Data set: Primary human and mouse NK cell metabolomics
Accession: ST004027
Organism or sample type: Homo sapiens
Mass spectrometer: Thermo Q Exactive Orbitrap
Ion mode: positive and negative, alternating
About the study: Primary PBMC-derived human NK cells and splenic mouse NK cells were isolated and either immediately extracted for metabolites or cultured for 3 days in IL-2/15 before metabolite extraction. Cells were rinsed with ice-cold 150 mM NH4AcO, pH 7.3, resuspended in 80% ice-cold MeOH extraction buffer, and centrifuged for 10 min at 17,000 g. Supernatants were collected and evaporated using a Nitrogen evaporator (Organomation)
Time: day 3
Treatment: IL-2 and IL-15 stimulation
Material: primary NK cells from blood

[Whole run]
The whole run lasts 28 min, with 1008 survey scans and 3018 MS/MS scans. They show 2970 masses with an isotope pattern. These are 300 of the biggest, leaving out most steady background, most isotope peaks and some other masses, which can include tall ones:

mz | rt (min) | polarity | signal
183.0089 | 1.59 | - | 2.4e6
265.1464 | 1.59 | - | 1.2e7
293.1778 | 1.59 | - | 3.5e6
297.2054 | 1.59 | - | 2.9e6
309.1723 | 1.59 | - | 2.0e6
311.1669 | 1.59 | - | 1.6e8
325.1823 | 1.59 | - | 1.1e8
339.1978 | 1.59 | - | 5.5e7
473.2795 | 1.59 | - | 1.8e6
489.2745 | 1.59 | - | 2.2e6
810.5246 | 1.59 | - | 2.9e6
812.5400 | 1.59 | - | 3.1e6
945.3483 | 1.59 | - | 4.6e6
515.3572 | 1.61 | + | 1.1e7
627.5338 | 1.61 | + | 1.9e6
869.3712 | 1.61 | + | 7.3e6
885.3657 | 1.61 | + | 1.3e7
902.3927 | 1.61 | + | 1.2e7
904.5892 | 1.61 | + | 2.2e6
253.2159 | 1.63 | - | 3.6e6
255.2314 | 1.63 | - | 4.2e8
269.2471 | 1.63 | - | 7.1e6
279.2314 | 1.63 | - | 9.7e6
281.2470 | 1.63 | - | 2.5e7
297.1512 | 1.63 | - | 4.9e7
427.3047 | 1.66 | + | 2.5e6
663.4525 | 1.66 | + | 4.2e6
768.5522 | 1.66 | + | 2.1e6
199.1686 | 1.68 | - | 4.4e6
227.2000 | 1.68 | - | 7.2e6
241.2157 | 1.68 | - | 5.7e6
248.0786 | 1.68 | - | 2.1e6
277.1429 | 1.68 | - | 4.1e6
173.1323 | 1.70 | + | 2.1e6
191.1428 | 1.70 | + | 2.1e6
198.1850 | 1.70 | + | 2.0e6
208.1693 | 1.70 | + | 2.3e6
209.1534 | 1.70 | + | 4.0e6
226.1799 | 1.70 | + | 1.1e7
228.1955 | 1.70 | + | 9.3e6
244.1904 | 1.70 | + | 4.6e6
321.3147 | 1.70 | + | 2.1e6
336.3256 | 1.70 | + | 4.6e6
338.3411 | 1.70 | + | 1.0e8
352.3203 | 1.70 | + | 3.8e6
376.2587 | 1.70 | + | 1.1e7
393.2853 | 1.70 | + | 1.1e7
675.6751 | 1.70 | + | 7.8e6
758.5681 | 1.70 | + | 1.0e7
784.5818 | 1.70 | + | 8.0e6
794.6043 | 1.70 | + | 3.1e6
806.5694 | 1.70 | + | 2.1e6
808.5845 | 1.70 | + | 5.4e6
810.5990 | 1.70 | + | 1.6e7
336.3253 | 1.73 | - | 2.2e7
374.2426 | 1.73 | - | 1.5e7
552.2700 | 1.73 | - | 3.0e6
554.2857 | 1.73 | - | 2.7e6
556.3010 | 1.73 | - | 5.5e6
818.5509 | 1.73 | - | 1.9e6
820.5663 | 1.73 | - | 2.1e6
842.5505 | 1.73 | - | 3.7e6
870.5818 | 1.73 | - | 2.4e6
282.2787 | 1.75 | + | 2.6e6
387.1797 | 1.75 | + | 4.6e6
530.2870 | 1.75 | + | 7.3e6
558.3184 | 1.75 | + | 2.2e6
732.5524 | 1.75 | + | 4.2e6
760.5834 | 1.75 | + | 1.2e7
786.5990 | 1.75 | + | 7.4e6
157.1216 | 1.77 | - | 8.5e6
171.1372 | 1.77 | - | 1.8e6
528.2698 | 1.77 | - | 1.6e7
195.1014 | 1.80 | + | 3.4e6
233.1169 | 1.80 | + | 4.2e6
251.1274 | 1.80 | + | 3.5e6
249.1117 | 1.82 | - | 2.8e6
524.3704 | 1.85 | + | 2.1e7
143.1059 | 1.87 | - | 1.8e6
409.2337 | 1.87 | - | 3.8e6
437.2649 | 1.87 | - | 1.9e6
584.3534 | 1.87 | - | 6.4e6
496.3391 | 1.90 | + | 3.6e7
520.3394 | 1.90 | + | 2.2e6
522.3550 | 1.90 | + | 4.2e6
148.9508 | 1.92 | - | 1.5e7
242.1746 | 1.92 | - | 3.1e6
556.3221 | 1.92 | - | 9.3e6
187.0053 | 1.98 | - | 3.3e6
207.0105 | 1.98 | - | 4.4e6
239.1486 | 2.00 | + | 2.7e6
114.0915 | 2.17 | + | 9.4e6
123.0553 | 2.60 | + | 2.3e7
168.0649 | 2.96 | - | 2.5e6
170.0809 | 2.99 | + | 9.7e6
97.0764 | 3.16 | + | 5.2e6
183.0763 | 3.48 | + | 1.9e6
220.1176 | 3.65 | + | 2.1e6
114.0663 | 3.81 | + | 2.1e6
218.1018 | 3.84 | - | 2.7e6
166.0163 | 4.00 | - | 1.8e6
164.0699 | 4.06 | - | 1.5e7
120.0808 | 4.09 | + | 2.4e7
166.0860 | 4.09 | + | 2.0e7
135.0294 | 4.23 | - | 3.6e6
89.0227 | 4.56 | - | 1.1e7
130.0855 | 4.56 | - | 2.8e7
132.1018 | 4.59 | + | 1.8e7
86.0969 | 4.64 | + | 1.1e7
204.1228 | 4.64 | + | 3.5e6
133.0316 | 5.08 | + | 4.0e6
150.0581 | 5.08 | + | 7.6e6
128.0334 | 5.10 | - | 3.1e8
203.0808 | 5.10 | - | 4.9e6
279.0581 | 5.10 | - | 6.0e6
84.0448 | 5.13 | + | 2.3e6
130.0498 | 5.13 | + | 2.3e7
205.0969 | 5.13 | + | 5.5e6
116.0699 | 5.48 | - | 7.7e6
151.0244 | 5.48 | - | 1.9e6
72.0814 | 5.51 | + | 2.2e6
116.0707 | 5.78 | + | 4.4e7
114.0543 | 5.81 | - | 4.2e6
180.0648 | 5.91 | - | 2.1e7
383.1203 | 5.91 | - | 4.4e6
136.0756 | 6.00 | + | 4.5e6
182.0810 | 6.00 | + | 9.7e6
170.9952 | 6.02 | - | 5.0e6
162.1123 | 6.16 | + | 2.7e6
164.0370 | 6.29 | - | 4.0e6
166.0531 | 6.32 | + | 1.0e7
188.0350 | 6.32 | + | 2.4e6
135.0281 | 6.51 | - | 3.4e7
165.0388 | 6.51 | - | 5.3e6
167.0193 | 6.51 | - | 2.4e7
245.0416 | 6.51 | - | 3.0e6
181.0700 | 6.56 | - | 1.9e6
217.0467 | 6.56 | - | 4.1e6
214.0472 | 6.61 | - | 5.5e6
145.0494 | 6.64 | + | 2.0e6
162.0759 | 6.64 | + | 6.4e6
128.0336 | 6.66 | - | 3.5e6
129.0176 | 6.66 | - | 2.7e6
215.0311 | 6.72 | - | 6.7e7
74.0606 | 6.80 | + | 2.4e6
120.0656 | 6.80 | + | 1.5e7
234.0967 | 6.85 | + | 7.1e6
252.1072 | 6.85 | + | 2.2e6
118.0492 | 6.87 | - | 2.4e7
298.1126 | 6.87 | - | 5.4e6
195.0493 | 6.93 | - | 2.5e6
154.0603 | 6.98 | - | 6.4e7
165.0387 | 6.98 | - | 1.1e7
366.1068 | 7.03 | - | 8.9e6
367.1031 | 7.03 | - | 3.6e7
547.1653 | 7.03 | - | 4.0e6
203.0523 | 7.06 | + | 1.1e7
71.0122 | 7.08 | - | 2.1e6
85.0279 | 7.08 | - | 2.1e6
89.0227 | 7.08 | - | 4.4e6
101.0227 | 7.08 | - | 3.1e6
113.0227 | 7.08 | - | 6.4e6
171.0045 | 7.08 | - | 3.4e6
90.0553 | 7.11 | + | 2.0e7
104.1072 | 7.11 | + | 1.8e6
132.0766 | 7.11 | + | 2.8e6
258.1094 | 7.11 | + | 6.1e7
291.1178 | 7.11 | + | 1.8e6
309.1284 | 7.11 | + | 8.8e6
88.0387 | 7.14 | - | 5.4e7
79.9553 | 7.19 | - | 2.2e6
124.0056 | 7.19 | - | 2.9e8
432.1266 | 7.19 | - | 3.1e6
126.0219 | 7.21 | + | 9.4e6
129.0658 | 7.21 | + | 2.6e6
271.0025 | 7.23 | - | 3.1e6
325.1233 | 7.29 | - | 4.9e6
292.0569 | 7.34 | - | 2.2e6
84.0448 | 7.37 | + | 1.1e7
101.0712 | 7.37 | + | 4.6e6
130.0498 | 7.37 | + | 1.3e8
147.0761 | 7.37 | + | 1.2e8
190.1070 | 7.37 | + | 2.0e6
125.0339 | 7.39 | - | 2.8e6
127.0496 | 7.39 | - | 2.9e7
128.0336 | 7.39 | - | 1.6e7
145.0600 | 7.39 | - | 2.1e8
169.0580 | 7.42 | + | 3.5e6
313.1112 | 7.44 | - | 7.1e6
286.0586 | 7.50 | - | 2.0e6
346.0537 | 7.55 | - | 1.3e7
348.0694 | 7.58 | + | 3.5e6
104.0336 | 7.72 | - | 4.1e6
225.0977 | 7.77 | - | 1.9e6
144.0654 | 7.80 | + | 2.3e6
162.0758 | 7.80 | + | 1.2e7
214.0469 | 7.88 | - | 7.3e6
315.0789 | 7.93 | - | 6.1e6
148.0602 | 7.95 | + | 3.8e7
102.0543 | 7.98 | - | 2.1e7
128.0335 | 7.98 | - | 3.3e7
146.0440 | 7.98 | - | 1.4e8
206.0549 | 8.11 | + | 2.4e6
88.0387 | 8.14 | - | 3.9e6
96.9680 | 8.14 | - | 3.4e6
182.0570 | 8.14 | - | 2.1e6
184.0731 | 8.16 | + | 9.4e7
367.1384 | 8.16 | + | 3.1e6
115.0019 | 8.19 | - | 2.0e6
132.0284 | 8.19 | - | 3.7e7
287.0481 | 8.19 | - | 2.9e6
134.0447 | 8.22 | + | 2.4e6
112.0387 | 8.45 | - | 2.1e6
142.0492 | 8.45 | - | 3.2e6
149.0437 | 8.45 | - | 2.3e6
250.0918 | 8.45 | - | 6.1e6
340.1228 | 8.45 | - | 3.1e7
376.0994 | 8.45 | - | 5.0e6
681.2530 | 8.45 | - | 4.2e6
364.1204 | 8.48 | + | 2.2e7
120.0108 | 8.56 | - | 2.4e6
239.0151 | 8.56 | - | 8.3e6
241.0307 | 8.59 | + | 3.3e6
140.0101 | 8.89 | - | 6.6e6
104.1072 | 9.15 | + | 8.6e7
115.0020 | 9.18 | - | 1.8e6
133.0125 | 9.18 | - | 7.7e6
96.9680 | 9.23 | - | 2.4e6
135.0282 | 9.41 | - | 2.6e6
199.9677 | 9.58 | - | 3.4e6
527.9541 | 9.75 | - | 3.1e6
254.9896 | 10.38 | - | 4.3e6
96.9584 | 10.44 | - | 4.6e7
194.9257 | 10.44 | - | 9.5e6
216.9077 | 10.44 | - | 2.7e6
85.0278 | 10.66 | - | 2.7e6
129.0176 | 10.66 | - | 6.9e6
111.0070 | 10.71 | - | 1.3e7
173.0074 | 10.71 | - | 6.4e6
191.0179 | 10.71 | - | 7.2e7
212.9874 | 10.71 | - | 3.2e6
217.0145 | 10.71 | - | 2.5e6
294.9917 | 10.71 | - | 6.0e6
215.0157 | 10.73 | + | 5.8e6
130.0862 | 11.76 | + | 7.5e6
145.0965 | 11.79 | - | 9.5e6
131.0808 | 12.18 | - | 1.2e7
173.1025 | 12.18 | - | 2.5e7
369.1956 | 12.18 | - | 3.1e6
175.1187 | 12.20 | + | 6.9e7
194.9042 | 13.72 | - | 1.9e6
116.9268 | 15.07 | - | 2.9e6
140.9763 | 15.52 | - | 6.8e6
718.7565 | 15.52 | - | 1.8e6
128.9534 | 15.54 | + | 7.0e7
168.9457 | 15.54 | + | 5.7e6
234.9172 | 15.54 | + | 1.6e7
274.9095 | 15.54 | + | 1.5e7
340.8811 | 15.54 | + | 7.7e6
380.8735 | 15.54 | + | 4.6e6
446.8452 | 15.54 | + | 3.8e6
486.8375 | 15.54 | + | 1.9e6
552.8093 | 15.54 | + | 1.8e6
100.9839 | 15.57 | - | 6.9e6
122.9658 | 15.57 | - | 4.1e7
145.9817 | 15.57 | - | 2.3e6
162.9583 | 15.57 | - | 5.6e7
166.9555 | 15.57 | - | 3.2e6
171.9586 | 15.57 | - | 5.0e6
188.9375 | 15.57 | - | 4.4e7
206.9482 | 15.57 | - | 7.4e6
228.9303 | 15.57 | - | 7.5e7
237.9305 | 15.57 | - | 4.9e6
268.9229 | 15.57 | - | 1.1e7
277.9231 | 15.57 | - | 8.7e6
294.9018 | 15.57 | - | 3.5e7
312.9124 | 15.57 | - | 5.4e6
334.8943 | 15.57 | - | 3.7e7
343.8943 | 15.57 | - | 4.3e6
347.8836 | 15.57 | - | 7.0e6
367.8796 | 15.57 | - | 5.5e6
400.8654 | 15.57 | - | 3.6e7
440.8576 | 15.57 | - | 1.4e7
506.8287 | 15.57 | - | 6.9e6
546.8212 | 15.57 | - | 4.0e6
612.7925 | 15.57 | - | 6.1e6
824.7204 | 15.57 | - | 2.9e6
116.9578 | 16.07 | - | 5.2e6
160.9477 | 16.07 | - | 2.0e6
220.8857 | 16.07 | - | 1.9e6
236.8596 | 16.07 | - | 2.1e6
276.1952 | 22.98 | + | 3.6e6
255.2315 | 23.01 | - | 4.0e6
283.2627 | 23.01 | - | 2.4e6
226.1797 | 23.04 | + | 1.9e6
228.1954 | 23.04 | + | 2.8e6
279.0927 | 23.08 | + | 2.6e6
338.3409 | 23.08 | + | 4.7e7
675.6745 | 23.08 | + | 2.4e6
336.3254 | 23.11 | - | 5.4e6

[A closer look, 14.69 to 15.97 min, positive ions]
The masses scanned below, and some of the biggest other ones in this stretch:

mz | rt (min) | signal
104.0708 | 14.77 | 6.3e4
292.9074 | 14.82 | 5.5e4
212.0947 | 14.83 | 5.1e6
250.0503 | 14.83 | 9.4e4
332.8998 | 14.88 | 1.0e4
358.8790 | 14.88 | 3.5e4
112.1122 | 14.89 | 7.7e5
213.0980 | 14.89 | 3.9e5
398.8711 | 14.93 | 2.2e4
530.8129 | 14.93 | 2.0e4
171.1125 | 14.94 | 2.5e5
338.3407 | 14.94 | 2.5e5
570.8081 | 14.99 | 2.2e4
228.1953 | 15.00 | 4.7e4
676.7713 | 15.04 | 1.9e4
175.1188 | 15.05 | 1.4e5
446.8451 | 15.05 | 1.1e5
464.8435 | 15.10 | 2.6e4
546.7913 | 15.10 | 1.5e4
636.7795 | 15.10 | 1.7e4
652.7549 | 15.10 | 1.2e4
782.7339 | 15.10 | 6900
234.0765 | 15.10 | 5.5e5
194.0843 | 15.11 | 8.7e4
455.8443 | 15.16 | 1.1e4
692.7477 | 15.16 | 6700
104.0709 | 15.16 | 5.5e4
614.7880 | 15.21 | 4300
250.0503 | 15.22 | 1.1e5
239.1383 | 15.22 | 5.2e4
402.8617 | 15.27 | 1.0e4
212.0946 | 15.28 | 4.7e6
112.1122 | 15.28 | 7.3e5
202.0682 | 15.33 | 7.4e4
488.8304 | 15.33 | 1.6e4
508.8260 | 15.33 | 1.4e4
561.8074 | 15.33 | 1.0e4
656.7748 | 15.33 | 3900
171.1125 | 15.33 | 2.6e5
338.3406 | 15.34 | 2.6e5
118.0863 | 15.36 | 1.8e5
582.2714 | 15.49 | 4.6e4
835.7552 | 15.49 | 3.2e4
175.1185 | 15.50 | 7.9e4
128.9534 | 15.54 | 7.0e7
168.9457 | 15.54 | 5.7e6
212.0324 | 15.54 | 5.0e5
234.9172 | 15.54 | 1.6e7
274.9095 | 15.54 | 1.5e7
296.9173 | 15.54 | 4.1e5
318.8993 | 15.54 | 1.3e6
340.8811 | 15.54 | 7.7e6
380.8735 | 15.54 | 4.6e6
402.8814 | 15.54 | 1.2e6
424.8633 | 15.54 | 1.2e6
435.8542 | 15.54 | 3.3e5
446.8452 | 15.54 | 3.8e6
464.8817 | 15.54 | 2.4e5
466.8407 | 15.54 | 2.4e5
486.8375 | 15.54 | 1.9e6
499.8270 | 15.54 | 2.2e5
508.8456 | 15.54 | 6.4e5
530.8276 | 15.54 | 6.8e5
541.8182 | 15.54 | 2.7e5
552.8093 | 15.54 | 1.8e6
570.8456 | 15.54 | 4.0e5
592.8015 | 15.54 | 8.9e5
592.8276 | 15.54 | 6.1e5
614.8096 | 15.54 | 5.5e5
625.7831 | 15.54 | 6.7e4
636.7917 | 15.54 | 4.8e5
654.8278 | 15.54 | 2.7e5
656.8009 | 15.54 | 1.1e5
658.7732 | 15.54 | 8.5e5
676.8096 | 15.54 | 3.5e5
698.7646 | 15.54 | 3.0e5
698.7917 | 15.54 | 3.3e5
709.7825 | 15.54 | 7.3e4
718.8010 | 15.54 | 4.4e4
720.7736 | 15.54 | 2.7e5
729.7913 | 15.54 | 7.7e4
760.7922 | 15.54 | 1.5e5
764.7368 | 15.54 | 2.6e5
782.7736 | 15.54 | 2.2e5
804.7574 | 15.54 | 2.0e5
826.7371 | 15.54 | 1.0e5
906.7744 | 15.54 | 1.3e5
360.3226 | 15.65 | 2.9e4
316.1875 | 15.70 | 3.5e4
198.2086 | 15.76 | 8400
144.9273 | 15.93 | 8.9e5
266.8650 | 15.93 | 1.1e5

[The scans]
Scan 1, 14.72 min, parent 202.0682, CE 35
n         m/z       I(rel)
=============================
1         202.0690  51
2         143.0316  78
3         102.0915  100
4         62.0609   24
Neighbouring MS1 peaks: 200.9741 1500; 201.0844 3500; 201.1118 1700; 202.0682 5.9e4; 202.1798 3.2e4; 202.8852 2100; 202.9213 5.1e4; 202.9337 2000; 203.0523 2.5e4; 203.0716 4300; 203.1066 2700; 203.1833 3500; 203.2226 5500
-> Tentatively 2-amino-3,4,5,6-tetrahydroxyhexanal, NC(C=O)C(O)C(O)C(O)CO (C6H13NO5, [M+Na]+). Class: Organooxygen compounds.
Ranked candidates for C6H13NO5 [M+Na]+:
2-amino-3,4,5,6-tetrahydroxyhexanal, NC(C=O)C(O)C(O)C(O)CO 0.62
Glucosamine, NC1C(O)OC(CO)C(O)C1O 0.07
6-iminohexane-1,2,3,4,5-pentol, N=CC(O)C(O)C(O)C(O)CO 0.04
not listed 0.27
Annotated peaks:
62.0609 C2H8NO+
143.0316 C4H8NaO4+ (C2H5NO lost)
202.0690 C6H13NNaO5+ precursor

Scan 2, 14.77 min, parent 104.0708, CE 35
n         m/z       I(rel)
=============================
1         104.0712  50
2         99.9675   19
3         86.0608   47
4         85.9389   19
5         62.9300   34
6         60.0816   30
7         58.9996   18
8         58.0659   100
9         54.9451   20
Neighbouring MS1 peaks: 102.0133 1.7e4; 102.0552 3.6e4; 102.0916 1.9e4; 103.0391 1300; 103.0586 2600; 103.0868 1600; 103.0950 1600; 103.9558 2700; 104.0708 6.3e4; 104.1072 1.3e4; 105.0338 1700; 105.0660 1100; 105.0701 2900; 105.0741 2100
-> Likely formula C4H9NO2 ([M+H]+, ion C4H10NO2+).
Ranked candidates for C4H9NO2 [M+H]+:
3-aminoisobutanoic acid, CC(CN)C(=O)O 0.22
not listed 0.78
Annotated peaks:
58.0659 C3H8N+ (CH2O2 lost)
60.0816 C3H10N+ (CO2 lost)
86.0608 C4H8NO+ (H2O lost)
104.0712 C4H10NO2+ precursor

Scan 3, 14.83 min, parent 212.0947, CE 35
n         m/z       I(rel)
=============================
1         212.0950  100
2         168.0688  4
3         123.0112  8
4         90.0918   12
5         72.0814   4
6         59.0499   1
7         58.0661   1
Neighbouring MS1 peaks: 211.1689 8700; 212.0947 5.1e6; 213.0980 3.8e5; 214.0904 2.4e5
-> Composition C7H18NO4S+; not identified further. Class: Organic sulfonic acids and derivatives.
Annotated peaks:
58.0661 C3H8N+
59.0499 C3H7O+
72.0814 C4H10N+
90.0918 C4H12NO+
123.0112 C3H7O3S+ (C4H11NO lost)
168.0688 C5H14NO3S+ (C2H4O lost)
212.0950 C7H18NO4S+ precursor

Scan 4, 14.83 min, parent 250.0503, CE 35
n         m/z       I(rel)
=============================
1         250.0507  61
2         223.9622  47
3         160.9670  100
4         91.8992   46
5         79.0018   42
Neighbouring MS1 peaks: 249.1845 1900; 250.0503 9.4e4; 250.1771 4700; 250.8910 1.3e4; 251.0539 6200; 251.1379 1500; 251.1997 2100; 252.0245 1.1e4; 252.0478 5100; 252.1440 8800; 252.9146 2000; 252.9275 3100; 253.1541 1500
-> Composition C7H17KNO4S+; not identified further. Another ion of the same compound would help confirm this.
Annotated peaks:
160.9670 C3H6KO3S+ (C4H11NO lost)
250.0507 C7H17KNO4S+ precursor

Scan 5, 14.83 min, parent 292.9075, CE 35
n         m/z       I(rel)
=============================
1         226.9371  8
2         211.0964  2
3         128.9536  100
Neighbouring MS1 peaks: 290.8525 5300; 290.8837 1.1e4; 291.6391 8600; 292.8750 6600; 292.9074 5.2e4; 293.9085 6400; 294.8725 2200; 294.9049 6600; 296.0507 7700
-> Likely inorganic or metal-containing ion.

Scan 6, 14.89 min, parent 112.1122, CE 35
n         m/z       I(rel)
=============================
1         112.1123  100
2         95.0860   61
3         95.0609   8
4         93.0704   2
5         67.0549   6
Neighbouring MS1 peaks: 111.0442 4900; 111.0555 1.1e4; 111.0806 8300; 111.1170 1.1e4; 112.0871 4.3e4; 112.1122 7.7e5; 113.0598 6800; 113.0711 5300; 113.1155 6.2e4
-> Composition C7H14N+; not identified further.
Annotated peaks:
67.0549 C5H7+ (C2H7N lost)
95.0860 C7H11+ (NH3 lost)
112.1123 C7H14N+ precursor

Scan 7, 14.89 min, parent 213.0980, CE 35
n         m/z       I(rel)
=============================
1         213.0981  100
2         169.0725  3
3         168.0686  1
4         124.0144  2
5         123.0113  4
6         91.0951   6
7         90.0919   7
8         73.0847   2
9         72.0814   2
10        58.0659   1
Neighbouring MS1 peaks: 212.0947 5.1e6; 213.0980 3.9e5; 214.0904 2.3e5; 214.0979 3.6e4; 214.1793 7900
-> Composition C7H18NO4S+; not identified further. Class: Organic sulfonic acids and derivatives. What was isolated is the M+1 isotope of that ion.

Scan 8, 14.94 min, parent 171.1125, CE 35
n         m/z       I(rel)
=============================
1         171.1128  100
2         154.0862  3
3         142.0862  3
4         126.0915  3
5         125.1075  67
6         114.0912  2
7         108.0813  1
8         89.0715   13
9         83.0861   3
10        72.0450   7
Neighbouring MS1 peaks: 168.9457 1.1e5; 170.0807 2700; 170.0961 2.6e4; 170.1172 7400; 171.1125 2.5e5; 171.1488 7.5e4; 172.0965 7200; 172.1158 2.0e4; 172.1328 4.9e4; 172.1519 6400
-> Composition C8H15N2O2+; not identified further.
Annotated peaks:
72.0450 C3H6NO+ (C5H9NO lost)
83.0861 C6H11+ (C2H4N2O2 lost)
89.0715 C3H9N2O+ (C5H6O lost)
125.1075 C7H13N2+ (CH2O2 lost)
126.0915 C7H12NO+ (CH3NO lost)
154.0862 C8H12NO2+ (NH3 lost)
171.1128 C8H15N2O2+ precursor

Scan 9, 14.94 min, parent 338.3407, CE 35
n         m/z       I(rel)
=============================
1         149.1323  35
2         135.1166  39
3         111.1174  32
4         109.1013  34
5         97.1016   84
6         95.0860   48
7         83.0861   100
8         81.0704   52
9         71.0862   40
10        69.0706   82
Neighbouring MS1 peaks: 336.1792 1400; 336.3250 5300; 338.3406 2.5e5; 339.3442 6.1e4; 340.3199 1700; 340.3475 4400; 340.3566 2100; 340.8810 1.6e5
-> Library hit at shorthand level: FA 22:1 amide | C22H43NO | [M+H]+. (fatty acid amide).
Annotated peaks:
69.0706 C5H9+
71.0862 C5H11+
81.0704 C6H9+
83.0861 C6H11+
95.0860 C7H11+
97.1016 C7H13+
109.1013 C8H13+
111.1174 C8H15+
135.1166 C10H15+
149.1323 C11H17+

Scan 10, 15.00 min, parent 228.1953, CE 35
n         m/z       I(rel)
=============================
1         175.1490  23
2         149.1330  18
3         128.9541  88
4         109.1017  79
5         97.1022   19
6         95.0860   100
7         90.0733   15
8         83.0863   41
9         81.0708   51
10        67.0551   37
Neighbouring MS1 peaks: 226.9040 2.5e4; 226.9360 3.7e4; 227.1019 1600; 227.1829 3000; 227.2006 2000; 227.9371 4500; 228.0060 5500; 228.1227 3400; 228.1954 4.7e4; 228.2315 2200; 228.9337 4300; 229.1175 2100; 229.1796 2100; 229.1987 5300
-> Composition C13H26NO2+; not identified further.
Annotated peaks:
67.0551 C5H7+
81.0708 C6H9+
83.0863 C6H11+
95.0860 C7H11+
97.1022 C7H13+
109.1017 C8H13+
149.1330 C11H17+
175.1490 C13H19+ (2 H2O + NH3 lost)

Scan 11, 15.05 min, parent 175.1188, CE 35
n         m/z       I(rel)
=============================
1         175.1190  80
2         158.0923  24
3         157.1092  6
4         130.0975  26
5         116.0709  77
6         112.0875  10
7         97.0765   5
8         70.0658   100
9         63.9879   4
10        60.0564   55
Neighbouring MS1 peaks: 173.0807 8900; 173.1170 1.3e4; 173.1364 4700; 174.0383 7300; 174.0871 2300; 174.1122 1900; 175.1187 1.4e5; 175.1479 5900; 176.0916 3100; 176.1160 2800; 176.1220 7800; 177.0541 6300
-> [M+H]+ of Arginine (C6H14N4O2); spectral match. N=C(N)NCCCC(N)C(=O)O. Compound class: Organic acids and derivatives / Carboxylic acids and derivatives.
Annotated peaks:
70.0658 C4H8N+
112.0875 C5H10N3+ (CH5NO2 lost)
116.0709 C5H10NO2+ (*CCCC(N)C(=O)O)
130.0975 C5H12N3O+ (CH3NO lost)
157.1092 C6H13N4O+ (H2O lost)
158.0923 C6H12N3O2+ (NH3 lost)
175.1190 C6H15N4O2+ precursor

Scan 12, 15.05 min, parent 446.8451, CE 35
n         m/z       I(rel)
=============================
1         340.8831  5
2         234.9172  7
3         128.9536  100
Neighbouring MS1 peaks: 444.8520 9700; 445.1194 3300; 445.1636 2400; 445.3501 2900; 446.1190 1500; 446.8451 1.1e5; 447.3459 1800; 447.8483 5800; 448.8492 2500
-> Likely inorganic or metal-containing ion.

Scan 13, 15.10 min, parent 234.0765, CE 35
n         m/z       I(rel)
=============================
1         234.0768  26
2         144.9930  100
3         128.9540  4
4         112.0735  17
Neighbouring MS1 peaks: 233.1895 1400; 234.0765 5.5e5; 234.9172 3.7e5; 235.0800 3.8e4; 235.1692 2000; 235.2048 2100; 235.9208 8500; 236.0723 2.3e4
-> Best ion formula, uncertain: C7H17NNaO4S+. Class: Organic sulfonic acids and derivatives.
Ranked candidates for C7H17NO4S [M+Na]+:
C[N+](C)(CCO)CCCS(=O)(=O)[O-] 0.39
not listed 0.61
Annotated peaks:
112.0735 C4H11NNaO+
144.9930 C3H6NaO3S+ (C4H11NO lost)
234.0768 C7H17NNaO4S+ precursor

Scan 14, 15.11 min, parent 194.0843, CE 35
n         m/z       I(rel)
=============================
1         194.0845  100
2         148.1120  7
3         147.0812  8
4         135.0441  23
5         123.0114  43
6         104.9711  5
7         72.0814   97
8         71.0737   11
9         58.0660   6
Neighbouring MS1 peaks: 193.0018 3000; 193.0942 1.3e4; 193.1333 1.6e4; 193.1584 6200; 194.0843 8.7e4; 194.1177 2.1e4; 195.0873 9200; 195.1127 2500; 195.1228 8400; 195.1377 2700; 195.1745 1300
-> [M+H-H2O]+ of C7H17NO4S; a weak lead is 3-[2-hydroxypropyl(methyl)amino]propane-1-sulfonic acid, CC(O)CN(C)CCCS(=O)(=O)O or something close to it.
Ranked candidates for C7H17NO4S [M+H-H2O]+:
3-[2-hydroxypropyl(methyl)amino]propane-1-sulfonic acid, CC(O)CN(C)CCCS(=O)(=O)O 0.27
C[N+](C)(CCO)CCCS(=O)(=O)[O-] 0.03
not listed 0.70
Annotated peaks:
58.0660 C3H8N+
72.0814 C4H10N+
123.0114 C3H7O3S+ (C4H9N lost)
194.0845 C7H16NO3S+ precursor

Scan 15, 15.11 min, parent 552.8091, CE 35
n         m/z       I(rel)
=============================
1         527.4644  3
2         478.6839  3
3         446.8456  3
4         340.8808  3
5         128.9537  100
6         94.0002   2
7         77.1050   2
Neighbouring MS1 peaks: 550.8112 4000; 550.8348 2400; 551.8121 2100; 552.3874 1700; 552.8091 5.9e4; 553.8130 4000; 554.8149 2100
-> Likely inorganic or metal-containing ion.

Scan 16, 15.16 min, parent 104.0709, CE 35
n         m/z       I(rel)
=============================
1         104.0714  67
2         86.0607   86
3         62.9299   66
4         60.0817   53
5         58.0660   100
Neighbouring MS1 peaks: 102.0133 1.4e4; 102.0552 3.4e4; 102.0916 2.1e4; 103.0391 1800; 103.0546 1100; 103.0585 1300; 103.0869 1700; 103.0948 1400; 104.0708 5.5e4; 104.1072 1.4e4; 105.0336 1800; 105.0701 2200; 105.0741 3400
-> Likely formula C4H9NO2 ([M+H]+, ion C4H10NO2+). Class: Carboxylic acids and derivatives.
Ranked candidates for C4H9NO2 [M+H]+:
3-aminoisobutanoic acid, CC(CN)C(=O)O 0.23
not listed 0.77
Annotated peaks:
58.0660 C3H8N+ (CH2O2 lost)
60.0817 C3H10N+ (CO2 lost)
86.0607 C4H8NO+ (H2O lost)
104.0714 C4H10NO2+ precursor

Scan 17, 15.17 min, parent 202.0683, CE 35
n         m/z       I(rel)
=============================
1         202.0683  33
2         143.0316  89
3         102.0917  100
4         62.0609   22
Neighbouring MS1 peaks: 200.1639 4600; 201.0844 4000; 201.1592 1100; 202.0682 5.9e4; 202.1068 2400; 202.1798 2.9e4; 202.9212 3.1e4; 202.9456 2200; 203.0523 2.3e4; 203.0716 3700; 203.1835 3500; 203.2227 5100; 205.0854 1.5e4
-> Tentatively 2-amino-3,4,5,6-tetrahydroxyhexanal, NC(C=O)C(O)C(O)C(O)CO (C6H13NO5, [M+Na]+). Class: Organooxygen compounds.
Ranked candidates for C6H13NO5 [M+Na]+:
2-amino-3,4,5,6-tetrahydroxyhexanal, NC(C=O)C(O)C(O)C(O)CO 0.62
Glucosamine, NC1C(O)OC(CO)C(O)C1O 0.07
6-iminohexane-1,2,3,4,5-pentol, N=CC(O)C(O)C(O)C(O)CO 0.04
not listed 0.27
Annotated peaks:
62.0609 C2H8NO+
143.0316 C4H8NaO4+ (C2H5NO lost)
202.0683 C6H13NNaO5+ precursor

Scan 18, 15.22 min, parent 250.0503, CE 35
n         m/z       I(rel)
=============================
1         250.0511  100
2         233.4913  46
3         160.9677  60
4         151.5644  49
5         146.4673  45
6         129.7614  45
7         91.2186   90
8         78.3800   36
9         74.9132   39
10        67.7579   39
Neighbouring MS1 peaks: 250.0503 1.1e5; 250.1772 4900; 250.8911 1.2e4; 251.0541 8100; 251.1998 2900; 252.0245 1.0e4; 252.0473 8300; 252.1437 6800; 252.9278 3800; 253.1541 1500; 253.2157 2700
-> Composition C7H17KNO4S+; not identified further. Another ion of the same compound would help confirm this. Much of the strong signal is not assigned to this ion.

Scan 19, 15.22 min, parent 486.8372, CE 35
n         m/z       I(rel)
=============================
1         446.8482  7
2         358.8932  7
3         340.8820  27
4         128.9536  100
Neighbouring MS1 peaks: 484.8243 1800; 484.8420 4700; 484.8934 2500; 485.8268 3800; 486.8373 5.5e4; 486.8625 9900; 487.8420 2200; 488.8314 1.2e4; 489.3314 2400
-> Likely inorganic or metal-containing ion.

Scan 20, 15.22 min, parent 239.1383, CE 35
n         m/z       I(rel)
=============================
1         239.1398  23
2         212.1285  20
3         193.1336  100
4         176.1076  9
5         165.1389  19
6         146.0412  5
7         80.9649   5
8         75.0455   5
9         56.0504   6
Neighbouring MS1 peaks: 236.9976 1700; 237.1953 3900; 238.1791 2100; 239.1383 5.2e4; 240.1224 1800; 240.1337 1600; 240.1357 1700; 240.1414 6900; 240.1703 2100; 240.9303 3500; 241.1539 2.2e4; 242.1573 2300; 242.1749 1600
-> Composition C12H19N2O3+; not identified further. Class: Carboxylic acids and derivatives.
Ranked candidates for C12H18N2O3 [M+H]+:
O=C(O)C1C2CNCC(C2)C2CCCC(=O)N21 0.04
2-amino-6-(2-formyl-5-methylpyrrol-1-yl)hexanoic acid, Cc1ccc(C=O)n1CCCCC(N)C(=O)O (in silico) 0.04
O=C(O)C1CC2(CN1)CC1(CCCC1)NC2=O 0.03
not listed 0.89
Annotated peaks:
56.0504 C3H6N+
75.0455 C3H7O2+
165.1389 C10H17N2+ (C2H2O3 lost)
176.1076 C11H14NO+ (CH5NO2 lost)
193.1336 C11H17N2O+ (CH2O2 lost)
212.1285 C11H18NO3+ (HCN lost)
239.1398 C12H19N2O3+ precursor

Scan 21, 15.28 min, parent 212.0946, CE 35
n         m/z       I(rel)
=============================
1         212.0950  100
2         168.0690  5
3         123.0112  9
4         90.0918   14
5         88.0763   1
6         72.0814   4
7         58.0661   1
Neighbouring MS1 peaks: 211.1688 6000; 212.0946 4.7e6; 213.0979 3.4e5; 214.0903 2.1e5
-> Composition C7H18NO4S+; not identified further. Class: Organic sulfonic acids and derivatives.
Annotated peaks:
58.0661 C3H8N+
72.0814 C4H10N+
88.0763 C4H10NO+
90.0918 C4H12NO+
123.0112 C3H7O3S+ (C4H11NO lost)
168.0690 C5H14NO3S+ (C2H4O lost)
212.0950 C7H18NO4S+ precursor

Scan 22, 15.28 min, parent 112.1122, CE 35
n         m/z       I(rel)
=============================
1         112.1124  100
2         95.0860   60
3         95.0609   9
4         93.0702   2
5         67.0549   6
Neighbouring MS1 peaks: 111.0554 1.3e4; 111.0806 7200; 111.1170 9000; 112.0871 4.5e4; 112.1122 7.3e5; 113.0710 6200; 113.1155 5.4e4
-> Composition C7H14N+; not identified further.
Annotated peaks:
67.0549 C5H7+ (C2H7N lost)
95.0860 C7H11+ (NH3 lost)
112.1124 C7H14N+ precursor

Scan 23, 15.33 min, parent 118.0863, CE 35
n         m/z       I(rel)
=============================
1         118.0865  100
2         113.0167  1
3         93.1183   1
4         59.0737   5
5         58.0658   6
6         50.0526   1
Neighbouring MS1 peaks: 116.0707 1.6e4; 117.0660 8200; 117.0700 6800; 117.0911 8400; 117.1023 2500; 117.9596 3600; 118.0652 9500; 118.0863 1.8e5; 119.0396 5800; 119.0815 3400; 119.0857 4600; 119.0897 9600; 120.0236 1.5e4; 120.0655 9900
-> Composition C5H12NO2+; not identified further. Class: Carboxylic acids and derivatives.
Annotated peaks:
58.0658 C3H8N+ (C2H4O2 lost)
118.0865 C5H12NO2+ precursor

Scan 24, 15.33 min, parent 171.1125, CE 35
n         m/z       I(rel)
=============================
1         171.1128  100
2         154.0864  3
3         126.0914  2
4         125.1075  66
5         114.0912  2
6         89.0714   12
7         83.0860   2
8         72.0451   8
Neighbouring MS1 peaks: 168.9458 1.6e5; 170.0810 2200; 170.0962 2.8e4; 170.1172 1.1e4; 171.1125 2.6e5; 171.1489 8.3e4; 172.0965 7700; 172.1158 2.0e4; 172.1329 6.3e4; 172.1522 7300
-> Likely formula C8H14N2O2 ([M+H]+, ion C8H15N2O2+). Class: Carboxylic acids and derivatives.
Annotated peaks:
72.0451 C3H6NO+ (C5H9NO lost)
89.0714 C3H9N2O+ (C5H6O lost)
125.1075 C7H13N2+ (CH2O2 lost)
154.0864 C8H12NO2+ (NH3 lost)
171.1128 C8H15N2O2+ precursor

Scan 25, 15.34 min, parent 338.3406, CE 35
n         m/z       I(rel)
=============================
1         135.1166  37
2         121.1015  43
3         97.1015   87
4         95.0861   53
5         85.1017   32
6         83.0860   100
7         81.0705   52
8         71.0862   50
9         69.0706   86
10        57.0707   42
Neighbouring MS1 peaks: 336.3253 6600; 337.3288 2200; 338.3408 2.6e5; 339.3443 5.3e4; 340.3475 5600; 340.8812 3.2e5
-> Likely formula C22H43NO ([M+H]+, ion C22H44NO+). Class: Fatty Acyls.
Annotated peaks:
57.0707 C4H9+
69.0706 C5H9+
71.0862 C5H11+
81.0705 C6H9+
83.0860 C6H11+
85.1017 C6H13+
95.0861 C7H11+
97.1015 C7H13+
121.1015 C9H13+
135.1166 C10H15+

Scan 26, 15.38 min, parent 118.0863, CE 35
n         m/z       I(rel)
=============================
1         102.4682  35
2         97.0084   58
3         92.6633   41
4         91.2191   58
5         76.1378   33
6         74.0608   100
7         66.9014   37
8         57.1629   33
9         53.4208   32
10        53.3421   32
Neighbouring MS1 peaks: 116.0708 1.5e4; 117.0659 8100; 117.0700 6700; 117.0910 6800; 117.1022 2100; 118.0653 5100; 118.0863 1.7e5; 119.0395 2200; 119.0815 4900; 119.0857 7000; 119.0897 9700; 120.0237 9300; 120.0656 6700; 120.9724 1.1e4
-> Composition C5H12NO2+; not identified further. Much of the strong signal is not assigned to this ion.

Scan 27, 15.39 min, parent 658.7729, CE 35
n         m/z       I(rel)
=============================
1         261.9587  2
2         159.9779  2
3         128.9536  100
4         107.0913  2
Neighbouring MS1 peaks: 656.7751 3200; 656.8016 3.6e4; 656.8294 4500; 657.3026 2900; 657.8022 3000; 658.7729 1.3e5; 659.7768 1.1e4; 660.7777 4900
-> Likely inorganic or metal-containing ion.

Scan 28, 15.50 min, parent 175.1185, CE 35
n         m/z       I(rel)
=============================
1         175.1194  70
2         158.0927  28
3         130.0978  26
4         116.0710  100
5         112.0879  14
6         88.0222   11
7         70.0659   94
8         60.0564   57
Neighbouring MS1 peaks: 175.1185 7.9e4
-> Putatively Arginine (C6H14N4O2, [M+H]+): N=C(N)NCCCC(N)C(=O)O. (Organic acids and derivatives > Carboxylic acids and derivatives).
Annotated peaks:
70.0659 C4H8N+
112.0879 C5H10N3+ (CH5NO2 lost)
116.0710 C5H10NO2+ (*CCCC(N)C(=O)O)
130.0978 C5H12N3O+ (CH3NO lost)
158.0927 C6H12N3O2+ (NH3 lost)
175.1194 C6H15N4O2+ precursor

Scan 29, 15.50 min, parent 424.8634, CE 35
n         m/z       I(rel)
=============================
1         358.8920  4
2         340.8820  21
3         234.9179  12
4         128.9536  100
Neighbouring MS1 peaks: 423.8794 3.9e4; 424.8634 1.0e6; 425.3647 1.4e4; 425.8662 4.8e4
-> Likely inorganic or metal-containing ion.

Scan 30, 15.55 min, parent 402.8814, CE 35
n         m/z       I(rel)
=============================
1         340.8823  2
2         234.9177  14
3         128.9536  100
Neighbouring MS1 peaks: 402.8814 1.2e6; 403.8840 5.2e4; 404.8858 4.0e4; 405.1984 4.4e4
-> Likely inorganic or metal-containing ion.

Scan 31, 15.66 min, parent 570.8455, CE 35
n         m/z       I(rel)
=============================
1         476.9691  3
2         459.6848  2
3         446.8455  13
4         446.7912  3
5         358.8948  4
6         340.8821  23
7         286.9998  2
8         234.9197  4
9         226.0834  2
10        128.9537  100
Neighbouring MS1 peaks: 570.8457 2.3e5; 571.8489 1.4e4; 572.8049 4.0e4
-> Likely inorganic or metal-containing ion.

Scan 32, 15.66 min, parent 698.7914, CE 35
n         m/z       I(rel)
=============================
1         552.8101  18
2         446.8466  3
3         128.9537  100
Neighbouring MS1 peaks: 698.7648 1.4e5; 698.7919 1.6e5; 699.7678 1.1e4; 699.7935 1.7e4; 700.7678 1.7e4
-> Likely inorganic or metal-containing ion.

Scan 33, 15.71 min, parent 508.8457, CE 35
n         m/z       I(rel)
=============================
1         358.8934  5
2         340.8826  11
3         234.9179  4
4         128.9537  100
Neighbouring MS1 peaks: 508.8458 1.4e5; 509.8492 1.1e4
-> Likely inorganic or metal-containing ion.

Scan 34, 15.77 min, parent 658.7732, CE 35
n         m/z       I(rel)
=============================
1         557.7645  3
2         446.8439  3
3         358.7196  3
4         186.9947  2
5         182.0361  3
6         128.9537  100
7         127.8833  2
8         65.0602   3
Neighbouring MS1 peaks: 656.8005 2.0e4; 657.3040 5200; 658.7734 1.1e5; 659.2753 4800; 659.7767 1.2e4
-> Likely inorganic or metal-containing ion.

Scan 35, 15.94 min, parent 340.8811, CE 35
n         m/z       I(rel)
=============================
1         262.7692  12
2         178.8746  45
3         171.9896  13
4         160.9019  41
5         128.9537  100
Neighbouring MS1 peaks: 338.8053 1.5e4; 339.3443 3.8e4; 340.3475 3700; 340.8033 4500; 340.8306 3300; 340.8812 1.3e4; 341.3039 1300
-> Likely inorganic or metal-containing ion. The spectrum may be mixed.

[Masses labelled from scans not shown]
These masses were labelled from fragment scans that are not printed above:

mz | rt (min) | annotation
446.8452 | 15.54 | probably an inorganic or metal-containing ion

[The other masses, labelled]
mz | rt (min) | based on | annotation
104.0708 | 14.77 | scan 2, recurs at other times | probably C4H9NO2 [M+H]+ (perhaps background, or a peak's tail)
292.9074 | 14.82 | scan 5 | probably an inorganic or metal-containing ion
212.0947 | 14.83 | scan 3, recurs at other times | C7H18NO4S+ (perhaps background, or a peak's tail)
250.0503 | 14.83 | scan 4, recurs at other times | probably C7H17KNO4S+ (perhaps background, or a peak's tail)
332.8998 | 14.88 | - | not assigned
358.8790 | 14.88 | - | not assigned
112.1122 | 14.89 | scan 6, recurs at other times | C7H14N+ (perhaps background, or a peak's tail)
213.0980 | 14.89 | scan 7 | perhaps an isotope peak of C7H18NO4S+
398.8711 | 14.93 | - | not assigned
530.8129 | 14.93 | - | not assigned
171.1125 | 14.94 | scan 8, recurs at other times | C8H15N2O2+ (perhaps background, or a peak's tail)
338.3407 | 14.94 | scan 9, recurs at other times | putatively FA 22:1 amide, C22H43NO [M+H]+, usually a lab contaminant (perhaps background, or a peak's tail)
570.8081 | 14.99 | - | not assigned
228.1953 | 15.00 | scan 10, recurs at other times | C13H26NO2+ (perhaps background, or a peak's tail)
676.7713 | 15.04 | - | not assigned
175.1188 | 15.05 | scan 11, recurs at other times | putatively Arginine, C6H14N4O2 [M+H]+ (perhaps background, or a peak's tail)
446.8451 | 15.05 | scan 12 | probably an inorganic or metal-containing ion
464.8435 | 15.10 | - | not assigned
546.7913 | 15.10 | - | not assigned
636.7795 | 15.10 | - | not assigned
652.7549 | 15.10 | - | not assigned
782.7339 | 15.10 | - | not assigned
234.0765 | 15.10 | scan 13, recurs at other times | tentatively C7H17NNaO4S+ (perhaps background, or a peak's tail)
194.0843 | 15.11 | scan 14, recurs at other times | tentatively 3-[2-hydroxypropyl(methyl)amino]propane-1-sulfonic acid or an isomer, C7H17NO4S [M+H-H2O]+, usually a lab contaminant (perhaps background, or a peak's tail)
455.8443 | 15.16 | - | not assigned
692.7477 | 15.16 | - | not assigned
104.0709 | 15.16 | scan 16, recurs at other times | probably C4H9NO2 [M+H]+ (perhaps background, or a peak's tail)
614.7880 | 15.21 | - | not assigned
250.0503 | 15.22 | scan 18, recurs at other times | probably C7H17KNO4S+ (the spectrum may be mixed) (perhaps background, or a peak's tail)
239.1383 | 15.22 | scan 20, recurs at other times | C12H19N2O3+ (perhaps background, or a peak's tail)
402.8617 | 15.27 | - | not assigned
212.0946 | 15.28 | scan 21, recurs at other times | C7H18NO4S+ (perhaps background, or a peak's tail)
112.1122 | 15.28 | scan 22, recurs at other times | C7H14N+ (perhaps background, or a peak's tail)
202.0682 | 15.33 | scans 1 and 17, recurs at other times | tentatively 2-amino-3,4,5,6-tetrahydroxyhexanal, C6H13NO5 [M+Na]+ (perhaps background, or a peak's tail)
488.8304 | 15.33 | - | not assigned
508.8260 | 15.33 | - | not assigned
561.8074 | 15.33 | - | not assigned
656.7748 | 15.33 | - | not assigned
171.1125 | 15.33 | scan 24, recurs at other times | probably C8H14N2O2 [M+H]+ (perhaps background, or a peak's tail)
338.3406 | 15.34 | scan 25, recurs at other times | probably C22H43NO [M+H]+ (perhaps background, or a peak's tail)
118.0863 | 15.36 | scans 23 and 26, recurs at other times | C5H12NO2+ (perhaps background, or a peak's tail)
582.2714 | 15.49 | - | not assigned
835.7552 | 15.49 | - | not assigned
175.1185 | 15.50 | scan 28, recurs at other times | putatively Arginine, C6H14N4O2 [M+H]+ (perhaps background, or a peak's tail)
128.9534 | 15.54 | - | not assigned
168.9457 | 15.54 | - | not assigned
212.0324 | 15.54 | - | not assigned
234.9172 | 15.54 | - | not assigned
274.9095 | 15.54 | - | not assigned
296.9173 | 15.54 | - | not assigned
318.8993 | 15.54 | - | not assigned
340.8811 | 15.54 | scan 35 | probably an inorganic or metal-containing ion
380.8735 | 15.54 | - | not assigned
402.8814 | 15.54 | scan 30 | probably an inorganic or metal-containing ion
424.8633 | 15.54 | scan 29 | probably an inorganic or metal-containing ion
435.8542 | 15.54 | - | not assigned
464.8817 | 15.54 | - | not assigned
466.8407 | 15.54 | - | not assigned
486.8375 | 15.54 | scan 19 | probably an inorganic or metal-containing ion
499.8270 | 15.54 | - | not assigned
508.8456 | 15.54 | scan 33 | probably an inorganic or metal-containing ion
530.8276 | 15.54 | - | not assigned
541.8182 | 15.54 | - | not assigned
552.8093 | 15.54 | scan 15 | probably an inorganic or metal-containing ion
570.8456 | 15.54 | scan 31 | probably an inorganic or metal-containing ion
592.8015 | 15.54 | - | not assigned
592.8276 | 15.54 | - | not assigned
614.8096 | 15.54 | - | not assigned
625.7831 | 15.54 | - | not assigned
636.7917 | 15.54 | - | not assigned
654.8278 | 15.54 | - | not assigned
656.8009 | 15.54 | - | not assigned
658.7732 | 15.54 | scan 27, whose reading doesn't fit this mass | not assigned
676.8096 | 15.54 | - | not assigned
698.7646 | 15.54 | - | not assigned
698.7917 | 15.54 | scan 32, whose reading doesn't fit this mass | not assigned
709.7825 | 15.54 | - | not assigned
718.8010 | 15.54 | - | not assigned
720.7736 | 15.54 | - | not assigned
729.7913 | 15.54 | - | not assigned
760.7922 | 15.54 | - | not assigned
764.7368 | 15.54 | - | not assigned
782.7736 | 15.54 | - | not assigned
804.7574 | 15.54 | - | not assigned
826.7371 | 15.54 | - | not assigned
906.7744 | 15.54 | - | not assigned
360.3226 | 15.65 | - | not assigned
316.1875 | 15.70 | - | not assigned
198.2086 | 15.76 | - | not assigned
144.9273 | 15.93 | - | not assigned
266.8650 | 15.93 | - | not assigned